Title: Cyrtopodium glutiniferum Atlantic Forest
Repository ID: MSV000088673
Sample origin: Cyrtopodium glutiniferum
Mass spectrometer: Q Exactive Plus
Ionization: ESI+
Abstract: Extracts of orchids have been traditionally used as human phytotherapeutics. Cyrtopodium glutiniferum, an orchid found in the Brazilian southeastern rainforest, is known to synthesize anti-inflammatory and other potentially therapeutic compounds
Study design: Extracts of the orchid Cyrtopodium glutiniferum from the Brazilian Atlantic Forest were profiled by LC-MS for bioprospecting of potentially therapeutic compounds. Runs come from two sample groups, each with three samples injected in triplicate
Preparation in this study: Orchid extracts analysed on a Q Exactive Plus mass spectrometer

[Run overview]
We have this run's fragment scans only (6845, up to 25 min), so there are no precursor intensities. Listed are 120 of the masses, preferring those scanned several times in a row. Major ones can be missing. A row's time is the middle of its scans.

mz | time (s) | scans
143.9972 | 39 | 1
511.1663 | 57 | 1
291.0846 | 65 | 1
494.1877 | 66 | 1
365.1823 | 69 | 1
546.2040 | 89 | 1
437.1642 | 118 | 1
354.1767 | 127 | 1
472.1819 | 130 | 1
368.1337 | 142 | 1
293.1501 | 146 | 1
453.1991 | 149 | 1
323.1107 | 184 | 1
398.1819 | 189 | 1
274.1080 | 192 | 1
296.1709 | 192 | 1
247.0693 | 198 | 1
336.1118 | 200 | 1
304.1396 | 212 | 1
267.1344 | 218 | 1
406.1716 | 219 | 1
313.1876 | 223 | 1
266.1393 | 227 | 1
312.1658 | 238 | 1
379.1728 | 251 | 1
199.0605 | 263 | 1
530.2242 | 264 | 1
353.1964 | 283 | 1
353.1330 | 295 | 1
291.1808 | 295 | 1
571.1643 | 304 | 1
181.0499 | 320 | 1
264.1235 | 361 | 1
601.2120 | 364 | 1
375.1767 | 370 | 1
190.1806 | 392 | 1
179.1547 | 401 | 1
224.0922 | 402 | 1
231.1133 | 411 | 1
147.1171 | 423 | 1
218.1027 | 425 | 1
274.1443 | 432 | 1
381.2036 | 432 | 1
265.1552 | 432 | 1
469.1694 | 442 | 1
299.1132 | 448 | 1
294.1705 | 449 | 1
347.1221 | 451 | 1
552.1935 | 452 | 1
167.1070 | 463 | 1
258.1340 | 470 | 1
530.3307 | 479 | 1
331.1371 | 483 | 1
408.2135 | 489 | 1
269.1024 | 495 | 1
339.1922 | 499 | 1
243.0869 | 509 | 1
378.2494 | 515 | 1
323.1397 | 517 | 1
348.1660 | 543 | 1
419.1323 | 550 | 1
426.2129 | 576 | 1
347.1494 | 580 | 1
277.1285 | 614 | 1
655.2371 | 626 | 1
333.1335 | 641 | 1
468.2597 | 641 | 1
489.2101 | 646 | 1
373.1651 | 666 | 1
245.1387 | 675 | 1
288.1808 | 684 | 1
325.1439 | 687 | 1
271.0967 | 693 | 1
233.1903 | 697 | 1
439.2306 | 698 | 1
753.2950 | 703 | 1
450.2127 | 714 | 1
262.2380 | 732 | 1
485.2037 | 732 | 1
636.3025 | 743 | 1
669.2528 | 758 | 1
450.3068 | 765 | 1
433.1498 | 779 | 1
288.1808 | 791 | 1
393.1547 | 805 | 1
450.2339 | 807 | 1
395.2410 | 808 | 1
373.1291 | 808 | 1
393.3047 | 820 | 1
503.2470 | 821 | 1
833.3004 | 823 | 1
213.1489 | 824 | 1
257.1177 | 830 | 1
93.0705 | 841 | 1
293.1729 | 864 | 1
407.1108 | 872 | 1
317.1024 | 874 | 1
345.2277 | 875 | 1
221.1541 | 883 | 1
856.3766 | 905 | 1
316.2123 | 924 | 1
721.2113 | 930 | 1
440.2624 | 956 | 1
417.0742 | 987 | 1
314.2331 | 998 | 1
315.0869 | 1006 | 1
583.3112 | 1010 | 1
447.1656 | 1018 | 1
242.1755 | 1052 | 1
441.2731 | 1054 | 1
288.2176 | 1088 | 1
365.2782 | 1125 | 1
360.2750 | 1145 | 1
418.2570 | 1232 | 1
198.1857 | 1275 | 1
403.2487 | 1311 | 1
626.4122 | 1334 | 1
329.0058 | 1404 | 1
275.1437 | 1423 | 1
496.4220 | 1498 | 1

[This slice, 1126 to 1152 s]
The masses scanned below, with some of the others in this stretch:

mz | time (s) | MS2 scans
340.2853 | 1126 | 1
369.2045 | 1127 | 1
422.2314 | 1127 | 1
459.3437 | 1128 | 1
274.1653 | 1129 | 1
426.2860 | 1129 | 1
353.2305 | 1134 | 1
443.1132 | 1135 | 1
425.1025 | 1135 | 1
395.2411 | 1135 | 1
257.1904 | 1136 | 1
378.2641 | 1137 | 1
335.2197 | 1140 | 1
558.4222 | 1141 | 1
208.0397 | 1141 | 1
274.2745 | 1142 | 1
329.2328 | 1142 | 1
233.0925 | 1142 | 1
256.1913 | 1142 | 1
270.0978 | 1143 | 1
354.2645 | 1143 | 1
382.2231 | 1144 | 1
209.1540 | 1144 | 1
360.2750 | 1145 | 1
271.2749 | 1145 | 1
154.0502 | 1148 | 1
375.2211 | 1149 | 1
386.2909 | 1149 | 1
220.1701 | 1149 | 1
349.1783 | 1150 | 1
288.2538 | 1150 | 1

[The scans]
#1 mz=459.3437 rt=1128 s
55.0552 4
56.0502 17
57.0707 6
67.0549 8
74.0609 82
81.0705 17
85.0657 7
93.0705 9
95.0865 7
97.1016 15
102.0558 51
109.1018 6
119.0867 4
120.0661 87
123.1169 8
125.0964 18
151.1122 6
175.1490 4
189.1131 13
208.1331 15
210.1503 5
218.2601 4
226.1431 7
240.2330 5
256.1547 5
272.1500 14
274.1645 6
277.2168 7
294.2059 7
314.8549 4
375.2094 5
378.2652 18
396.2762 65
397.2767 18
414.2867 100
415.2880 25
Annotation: Likely formula C24H43NO6 ([M+NH4]+, ion C24H47N2O6+). Estimated probability 0.93.
Peaks: 414.2867 = C22H40NO6+; 396.2762 = C22H38NO5+; 378.2652 = C22H36NO4+; 272.1500 = C13H22NO5+; 256.1547 = C13H22NO4+; 240.2330 = C15H30NO+; 210.1503 = C12H20NO2+; 189.1131 = C9H17O4+; 175.1490 = C13H19+; 151.1122 = C10H15O+; 125.0964 = C8H13O+; 123.1169 = C9H15+; 120.0661 = C4H10NO3+; 119.0867 = C9H11+; 109.1018 = C8H13+; 102.0558 = C4H8NO2+; 97.1016 = C7H13+; 95.0865 = C7H11+; 93.0705 = C7H9+; 85.0657 = C5H9O+; 81.0705 = C6H9+; 74.0609 = C3H8NO+; 67.0549 = C5H7+; 57.0707 = C4H9+; 56.0502 = C3H6N+

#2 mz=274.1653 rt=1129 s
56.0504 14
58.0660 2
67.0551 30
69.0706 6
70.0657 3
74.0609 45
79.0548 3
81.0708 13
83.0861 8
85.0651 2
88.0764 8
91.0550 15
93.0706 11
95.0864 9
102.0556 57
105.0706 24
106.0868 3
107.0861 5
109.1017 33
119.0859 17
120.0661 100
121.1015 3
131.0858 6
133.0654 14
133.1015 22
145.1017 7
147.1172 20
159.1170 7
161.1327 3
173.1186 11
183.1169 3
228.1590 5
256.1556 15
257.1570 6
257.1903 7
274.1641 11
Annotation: Likely formula C13H23NO5 ([M+H]+, ion C13H24NO5+). Estimated probability 0.99.
Peaks: 274.1641 = precursor; 256.1556 = C13H22NO4+; 173.1186 = C9H17O3+; 159.1170 = C12H15+; 147.1172 = C11H15+; 145.1017 = C11H13+; 133.1015 = C10H13+; 133.0654 = C9H9O+; 131.0858 = C10H11+; 120.0661 = C4H10NO3+; 119.0859 = C9H11+; 109.1017 = C8H13+; 107.0861 = C8H11+; 105.0706 = C8H9+; 102.0556 = C4H8NO2+; 95.0864 = C7H11+; 93.0706 = C7H9+; 91.0550 = C7H7+; 88.0764 = C4H10NO+; 83.0861 = C6H11+; 81.0708 = C6H9+; 74.0609 = C3H8NO+; 69.0706 = C5H9+; 67.0551 = C5H7+; 56.0504 = C3H6N+

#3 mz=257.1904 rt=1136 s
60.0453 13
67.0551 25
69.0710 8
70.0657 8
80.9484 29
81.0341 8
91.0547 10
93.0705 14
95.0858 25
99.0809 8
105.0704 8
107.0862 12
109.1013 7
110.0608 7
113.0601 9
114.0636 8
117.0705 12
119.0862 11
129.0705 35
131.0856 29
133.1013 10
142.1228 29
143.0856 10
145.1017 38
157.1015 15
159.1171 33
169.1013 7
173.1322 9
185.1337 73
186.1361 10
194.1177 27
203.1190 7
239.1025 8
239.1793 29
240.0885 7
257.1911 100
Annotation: Low-mass fragments fit 157.1015 C12H13+, 145.1017 C11H13+, 129.0705 C10H9+, 119.0862 C9H11+, 117.0705 C9H9+, 109.1013 C8H13+, 107.0862 C8H11+, 105.0704 C8H9+, 99.0809 C6H11O+, 95.0858 C7H11+, 93.0705 C7H9+, 91.0547 C7H7+, 81.0341 C5H5O+. No confident formula. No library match.

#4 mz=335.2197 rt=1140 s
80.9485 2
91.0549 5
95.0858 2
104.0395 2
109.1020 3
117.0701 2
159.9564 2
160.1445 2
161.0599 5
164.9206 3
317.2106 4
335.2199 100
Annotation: Likely formula C18H32O4 ([M+Na]+, ion C18H32NaO4+).

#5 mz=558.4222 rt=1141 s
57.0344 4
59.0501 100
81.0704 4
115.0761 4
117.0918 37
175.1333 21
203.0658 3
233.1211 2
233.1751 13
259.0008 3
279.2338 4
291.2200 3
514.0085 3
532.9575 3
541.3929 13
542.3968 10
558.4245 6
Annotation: [M+NH4]+ of C27H56O10, probably PPG (9), CC(O)COC(C)COC(C)COC(C)COC(C)COC(C)COC(C)COC(C)COC(C)CO. Estimated probability 0.85. Likely class: Organooxygen compounds.
Chance of each structure for C27H56O10 [M+NH4]+: PPG (9), CC(O)COC(C)COC(C)COC(C)COC(C)COC(C)COC(C)COC(C)COC(C)CO 85%; other 15%
Peaks: 558.4245 = precursor; 279.2338 = C18H31O2+; 233.1751 = C12H25O4+; 175.1333 = C9H19O3+; 117.0918 = C6H13O2+; 115.0761 = C6H11O2+; 81.0704 = C6H9+; 59.0501 = C3H7O+

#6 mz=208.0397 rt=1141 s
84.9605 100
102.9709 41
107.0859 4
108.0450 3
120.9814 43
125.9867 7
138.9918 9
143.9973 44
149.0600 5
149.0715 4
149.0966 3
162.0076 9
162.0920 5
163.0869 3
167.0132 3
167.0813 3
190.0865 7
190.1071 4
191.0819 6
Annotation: Reads as calcium adduct ion (CaC7H10N3O2+). Estimated probability 0.80.

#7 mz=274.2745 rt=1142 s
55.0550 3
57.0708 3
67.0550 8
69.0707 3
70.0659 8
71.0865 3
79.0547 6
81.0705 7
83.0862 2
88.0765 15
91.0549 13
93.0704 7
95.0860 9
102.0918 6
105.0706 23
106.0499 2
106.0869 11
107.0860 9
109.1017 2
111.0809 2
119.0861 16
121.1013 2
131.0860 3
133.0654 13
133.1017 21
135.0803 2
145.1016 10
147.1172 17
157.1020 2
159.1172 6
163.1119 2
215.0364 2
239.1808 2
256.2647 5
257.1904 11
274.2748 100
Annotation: Ion formula C16H36NO2+; adduct and structure open.

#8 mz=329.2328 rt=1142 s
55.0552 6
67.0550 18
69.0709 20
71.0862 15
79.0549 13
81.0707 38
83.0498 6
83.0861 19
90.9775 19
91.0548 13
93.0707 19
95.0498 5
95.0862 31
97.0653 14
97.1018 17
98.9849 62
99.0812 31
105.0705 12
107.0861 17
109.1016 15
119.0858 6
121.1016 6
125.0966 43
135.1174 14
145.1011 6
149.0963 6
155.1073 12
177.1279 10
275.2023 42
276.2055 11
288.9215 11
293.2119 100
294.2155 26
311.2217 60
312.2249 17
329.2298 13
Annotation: A weak lead: FA 18:2;O3, C18H32O5, [M+H]+. Estimated probability 0.55.
Peaks: 293.2119 = C18H29O3+; 275.2023 = C18H27O2+; 177.1279 = C12H17O+; 155.1073 = C9H15O2+; 149.0963 = C10H13O+; 145.1011 = C11H13+; 135.1174 = C10H15+; 125.0966 = C8H13O+; 121.1016 = C9H13+; 119.0858 = C9H11+; 109.1016 = C8H13+; 107.0861 = C8H11+; 105.0705 = C8H9+; 99.0812 = C6H11O+; 97.1018 = C7H13+; 97.0653 = C6H9O+; 95.0862 = C7H11+; 95.0498 = C6H7O+; 93.0707 = C7H9+; 91.0548 = C7H7+; 83.0861 = C6H11+; 83.0498 = C5H7O+; 81.0707 = C6H9+; 79.0549 = C6H7+; 71.0862 = C5H11+; 69.0709 = C5H9+; 67.0550 = C5H7+; 55.0552 = C4H7+

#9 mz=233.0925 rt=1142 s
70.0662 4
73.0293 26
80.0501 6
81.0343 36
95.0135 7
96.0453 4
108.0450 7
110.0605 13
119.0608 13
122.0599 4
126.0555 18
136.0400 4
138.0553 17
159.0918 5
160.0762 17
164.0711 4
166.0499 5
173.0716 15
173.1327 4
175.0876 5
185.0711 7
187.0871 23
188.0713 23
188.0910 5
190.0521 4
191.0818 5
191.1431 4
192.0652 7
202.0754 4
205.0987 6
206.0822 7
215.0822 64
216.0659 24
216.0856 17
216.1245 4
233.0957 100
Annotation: Neutral losses: NH3 to 216.0659, H2O to 215.0822, CH3NO to 188.0713, CH2O2 to 187.0871. Low-mass fragments fit 160.0762 C10H10NO+, 138.0553 C7H8NO2+, 126.0555 C6H8NO2+, 119.0608 C7H7N2+, 110.0605 C6H8NO+, 108.0450 C6H6NO+, 96.0453 C5H6NO+, 95.0135 C5H3O2+, 81.0343 C5H5O+, 80.0501 C5H6N+. No confident formula. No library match.

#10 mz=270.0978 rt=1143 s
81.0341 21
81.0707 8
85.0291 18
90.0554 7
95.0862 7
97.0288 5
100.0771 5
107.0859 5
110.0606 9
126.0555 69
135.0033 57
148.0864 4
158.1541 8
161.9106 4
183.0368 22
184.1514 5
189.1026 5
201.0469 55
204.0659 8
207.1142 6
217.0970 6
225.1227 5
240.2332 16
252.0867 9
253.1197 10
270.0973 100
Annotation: Best ion formula, uncertain: C12H16NO6+. The call may need more than this one scan.

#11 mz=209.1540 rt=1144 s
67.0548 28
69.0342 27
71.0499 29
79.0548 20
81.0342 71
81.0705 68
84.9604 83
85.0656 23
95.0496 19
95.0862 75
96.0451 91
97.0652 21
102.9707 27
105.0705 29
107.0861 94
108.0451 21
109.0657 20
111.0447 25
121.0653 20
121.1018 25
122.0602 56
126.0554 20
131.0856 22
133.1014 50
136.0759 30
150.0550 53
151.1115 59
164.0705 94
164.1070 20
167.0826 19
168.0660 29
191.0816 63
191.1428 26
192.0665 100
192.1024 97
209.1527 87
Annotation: Low-mass fragments fit 133.1014 C10H13+, 121.1018 C9H13+, 121.0653 C8H9O+, 111.0447 C6H7O2+, 109.0657 C7H9O+, 107.0861 C8H11+, 105.0705 C8H9+, 97.0652 C6H9O+, 95.0862 C7H11+, 95.0496 C6H7O+, 85.0656 C5H9O+, 81.0705 C6H9+, 81.0342 C5H5O+, 79.0548 C6H7+, 71.0499 C4H7O+, 69.0342 C4H5O+, 67.0548 C5H7+. No confident formula. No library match.

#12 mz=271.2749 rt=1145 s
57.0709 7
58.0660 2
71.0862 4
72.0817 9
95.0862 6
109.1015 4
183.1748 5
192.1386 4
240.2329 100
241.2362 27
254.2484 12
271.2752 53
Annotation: [M+H]+ of C16H34N2O; a weak lead is N-[3-(methylamino)propyl]dodecanamide, CCCCCCCCCCCC(=O)NCCCNC or something close to it. Estimated probability 0.63.
Peaks: 271.2752 = precursor; 254.2484 = C16H32NO+; 240.2329 = C15H30NO+; 183.1748 = C12H23O+; 109.1015 = C8H13+; 95.0862 = C7H11+; 72.0817 = C4H10N+; 57.0709 = C4H9+

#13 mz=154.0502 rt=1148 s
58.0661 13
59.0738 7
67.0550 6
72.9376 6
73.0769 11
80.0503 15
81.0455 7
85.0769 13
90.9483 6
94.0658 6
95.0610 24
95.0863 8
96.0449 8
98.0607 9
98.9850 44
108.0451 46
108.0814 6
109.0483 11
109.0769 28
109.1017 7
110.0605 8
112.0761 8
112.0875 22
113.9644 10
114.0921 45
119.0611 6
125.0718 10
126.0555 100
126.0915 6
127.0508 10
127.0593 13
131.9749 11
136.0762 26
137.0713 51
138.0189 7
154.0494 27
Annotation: Likely formula C7H7NO3 ([M+H]+, ion C7H8NO3+). Some main peaks are unassigned, so the spectrum may be mixed.

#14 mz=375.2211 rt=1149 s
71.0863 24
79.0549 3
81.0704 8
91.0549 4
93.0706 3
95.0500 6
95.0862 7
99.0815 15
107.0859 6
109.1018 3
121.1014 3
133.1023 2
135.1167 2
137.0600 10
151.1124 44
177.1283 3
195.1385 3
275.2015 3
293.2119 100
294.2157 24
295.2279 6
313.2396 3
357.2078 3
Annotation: Low-mass fragments fit 151.1124 C10H15O+, 107.0859 C8H11+, 99.0815 C6H11O+, 95.0862 C7H11+, 95.0500 C6H7O+, 81.0704 C6H9+, 71.0863 C5H11+. Ranked ion formulas (unconfirmed): C19H35O5S+ 0.28. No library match.

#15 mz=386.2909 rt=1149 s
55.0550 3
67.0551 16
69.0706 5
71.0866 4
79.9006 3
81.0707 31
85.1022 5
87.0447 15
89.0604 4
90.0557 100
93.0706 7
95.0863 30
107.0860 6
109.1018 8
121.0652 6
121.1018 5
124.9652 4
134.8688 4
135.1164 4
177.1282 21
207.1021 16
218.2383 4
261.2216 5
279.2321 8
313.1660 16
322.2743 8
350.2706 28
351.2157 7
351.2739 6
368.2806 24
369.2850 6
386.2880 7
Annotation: A weak lead: FA 18:1;O2 amide of alanine, C21H39NO5, [M+H]+. Estimated probability 0.60.
Peaks: 386.2880 = precursor; 368.2806 = C21H38NO4+; 350.2706 = C21H36NO3+; 207.1021 = C12H15O3+; 177.1282 = C12H17O+; 121.1018 = C9H13+; 121.0652 = C8H9O+; 109.1018 = C8H13+; 107.0860 = C8H11+; 95.0863 = C7H11+; 93.0706 = C7H9+; 90.0557 = C3H8NO2+; 87.0447 = C4H7O2+; 85.1022 = C6H13+; 81.0707 = C6H9+; 69.0706 = C5H9+; 67.0551 = C5H7+

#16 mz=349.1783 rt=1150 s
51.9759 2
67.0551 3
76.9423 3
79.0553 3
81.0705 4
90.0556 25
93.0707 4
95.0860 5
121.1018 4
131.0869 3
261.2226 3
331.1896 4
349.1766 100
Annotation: Low-mass fragments fit 121.1018 C9H13+, 95.0860 C7H11+, 93.0707 C7H9+, 90.0556 C3H8NO2+, 81.0705 C6H9+. No confident formula. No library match.

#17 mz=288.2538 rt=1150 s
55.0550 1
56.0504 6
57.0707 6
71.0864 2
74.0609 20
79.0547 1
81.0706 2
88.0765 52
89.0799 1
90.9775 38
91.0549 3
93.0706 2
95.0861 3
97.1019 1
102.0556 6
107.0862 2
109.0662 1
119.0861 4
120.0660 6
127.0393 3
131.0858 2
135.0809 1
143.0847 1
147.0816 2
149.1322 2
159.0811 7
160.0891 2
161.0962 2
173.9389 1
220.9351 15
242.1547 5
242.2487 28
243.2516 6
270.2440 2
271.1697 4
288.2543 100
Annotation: [M+H]+ of C16H33NO3; a weak lead is CCCCCCCCCCCCCNC(CO)C(=O)O or something close to it. Estimated probability 0.58. Likely class: Carboxylic acids and derivatives.
Peaks: 288.2543 = precursor; 270.2440 = C16H32NO2+; 242.2487 = C15H32NO+; 120.0660 = C4H10NO3+; 119.0861 = C9H11+; 102.0556 = C4H8NO2+; 95.0861 = C7H11+; 93.0706 = C7H9+; 91.0549 = C7H7+; 88.0765 = C4H10NO+; 74.0609 = C3H8NO+; 71.0864 = C5H11+; 57.0707 = C4H9+; 56.0504 = C3H6N+

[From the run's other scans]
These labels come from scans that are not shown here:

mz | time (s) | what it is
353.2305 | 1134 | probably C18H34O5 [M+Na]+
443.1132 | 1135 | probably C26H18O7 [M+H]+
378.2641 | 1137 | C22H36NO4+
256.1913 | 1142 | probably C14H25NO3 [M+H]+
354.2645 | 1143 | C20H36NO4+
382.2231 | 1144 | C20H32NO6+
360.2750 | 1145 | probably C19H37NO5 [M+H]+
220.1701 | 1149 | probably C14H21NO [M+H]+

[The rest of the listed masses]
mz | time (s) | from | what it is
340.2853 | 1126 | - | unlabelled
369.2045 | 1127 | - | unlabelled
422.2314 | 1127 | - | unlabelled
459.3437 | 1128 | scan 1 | probably C24H43NO6 [M+NH4]+
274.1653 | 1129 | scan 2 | probably C13H23NO5 [M+H]+
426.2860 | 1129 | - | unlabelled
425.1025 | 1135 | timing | probably [M+H-H2O]+ of the molecule that gives 443.1132 (C26H18O7)
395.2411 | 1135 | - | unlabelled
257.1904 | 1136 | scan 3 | unlabelled
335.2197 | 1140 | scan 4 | probably C18H32O4 [M+Na]+
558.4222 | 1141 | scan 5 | likely PPG (9), C27H56O10 [M+NH4]+, usually a lab contaminant
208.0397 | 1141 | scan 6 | probably a calcium adduct ion
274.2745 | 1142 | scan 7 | probably C16H36NO2+
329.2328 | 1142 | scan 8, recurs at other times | tentatively FA 18:2;O3, C18H32O5 [M+H]+ (perhaps background, or a peak's tail)
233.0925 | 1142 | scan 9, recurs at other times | unlabelled (perhaps background, or a peak's tail)
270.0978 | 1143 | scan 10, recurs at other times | tentatively C12H16NO6+ (perhaps background, or a peak's tail)
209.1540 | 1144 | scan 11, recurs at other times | unlabelled (perhaps background, or a peak's tail)
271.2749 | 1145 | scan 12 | tentatively N-[3-(methylamino)propyl]dodecanamide or an isomer, C16H34N2O [M+H]+, usually a lab contaminant
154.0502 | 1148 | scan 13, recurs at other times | probably C7H7NO3 [M+H]+ (the spectrum may be mixed) (perhaps background, or a peak's tail)
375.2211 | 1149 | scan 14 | unlabelled
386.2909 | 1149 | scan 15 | tentatively FA 18:1;O2 amide of alanine, C21H39NO5 [M+H]+
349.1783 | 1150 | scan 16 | unlabelled
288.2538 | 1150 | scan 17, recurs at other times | tentatively CCCCCCCCCCCCCNC(CO)C(=O)O or an isomer, C16H33NO3 [M+H]+ (perhaps background, or a peak's tail)

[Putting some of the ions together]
- At 1135 s, 2 masses probably come from one molecule, C26H18O7: 443.1132 [M+H]+ and 425.1025 [M+H-H2O]+.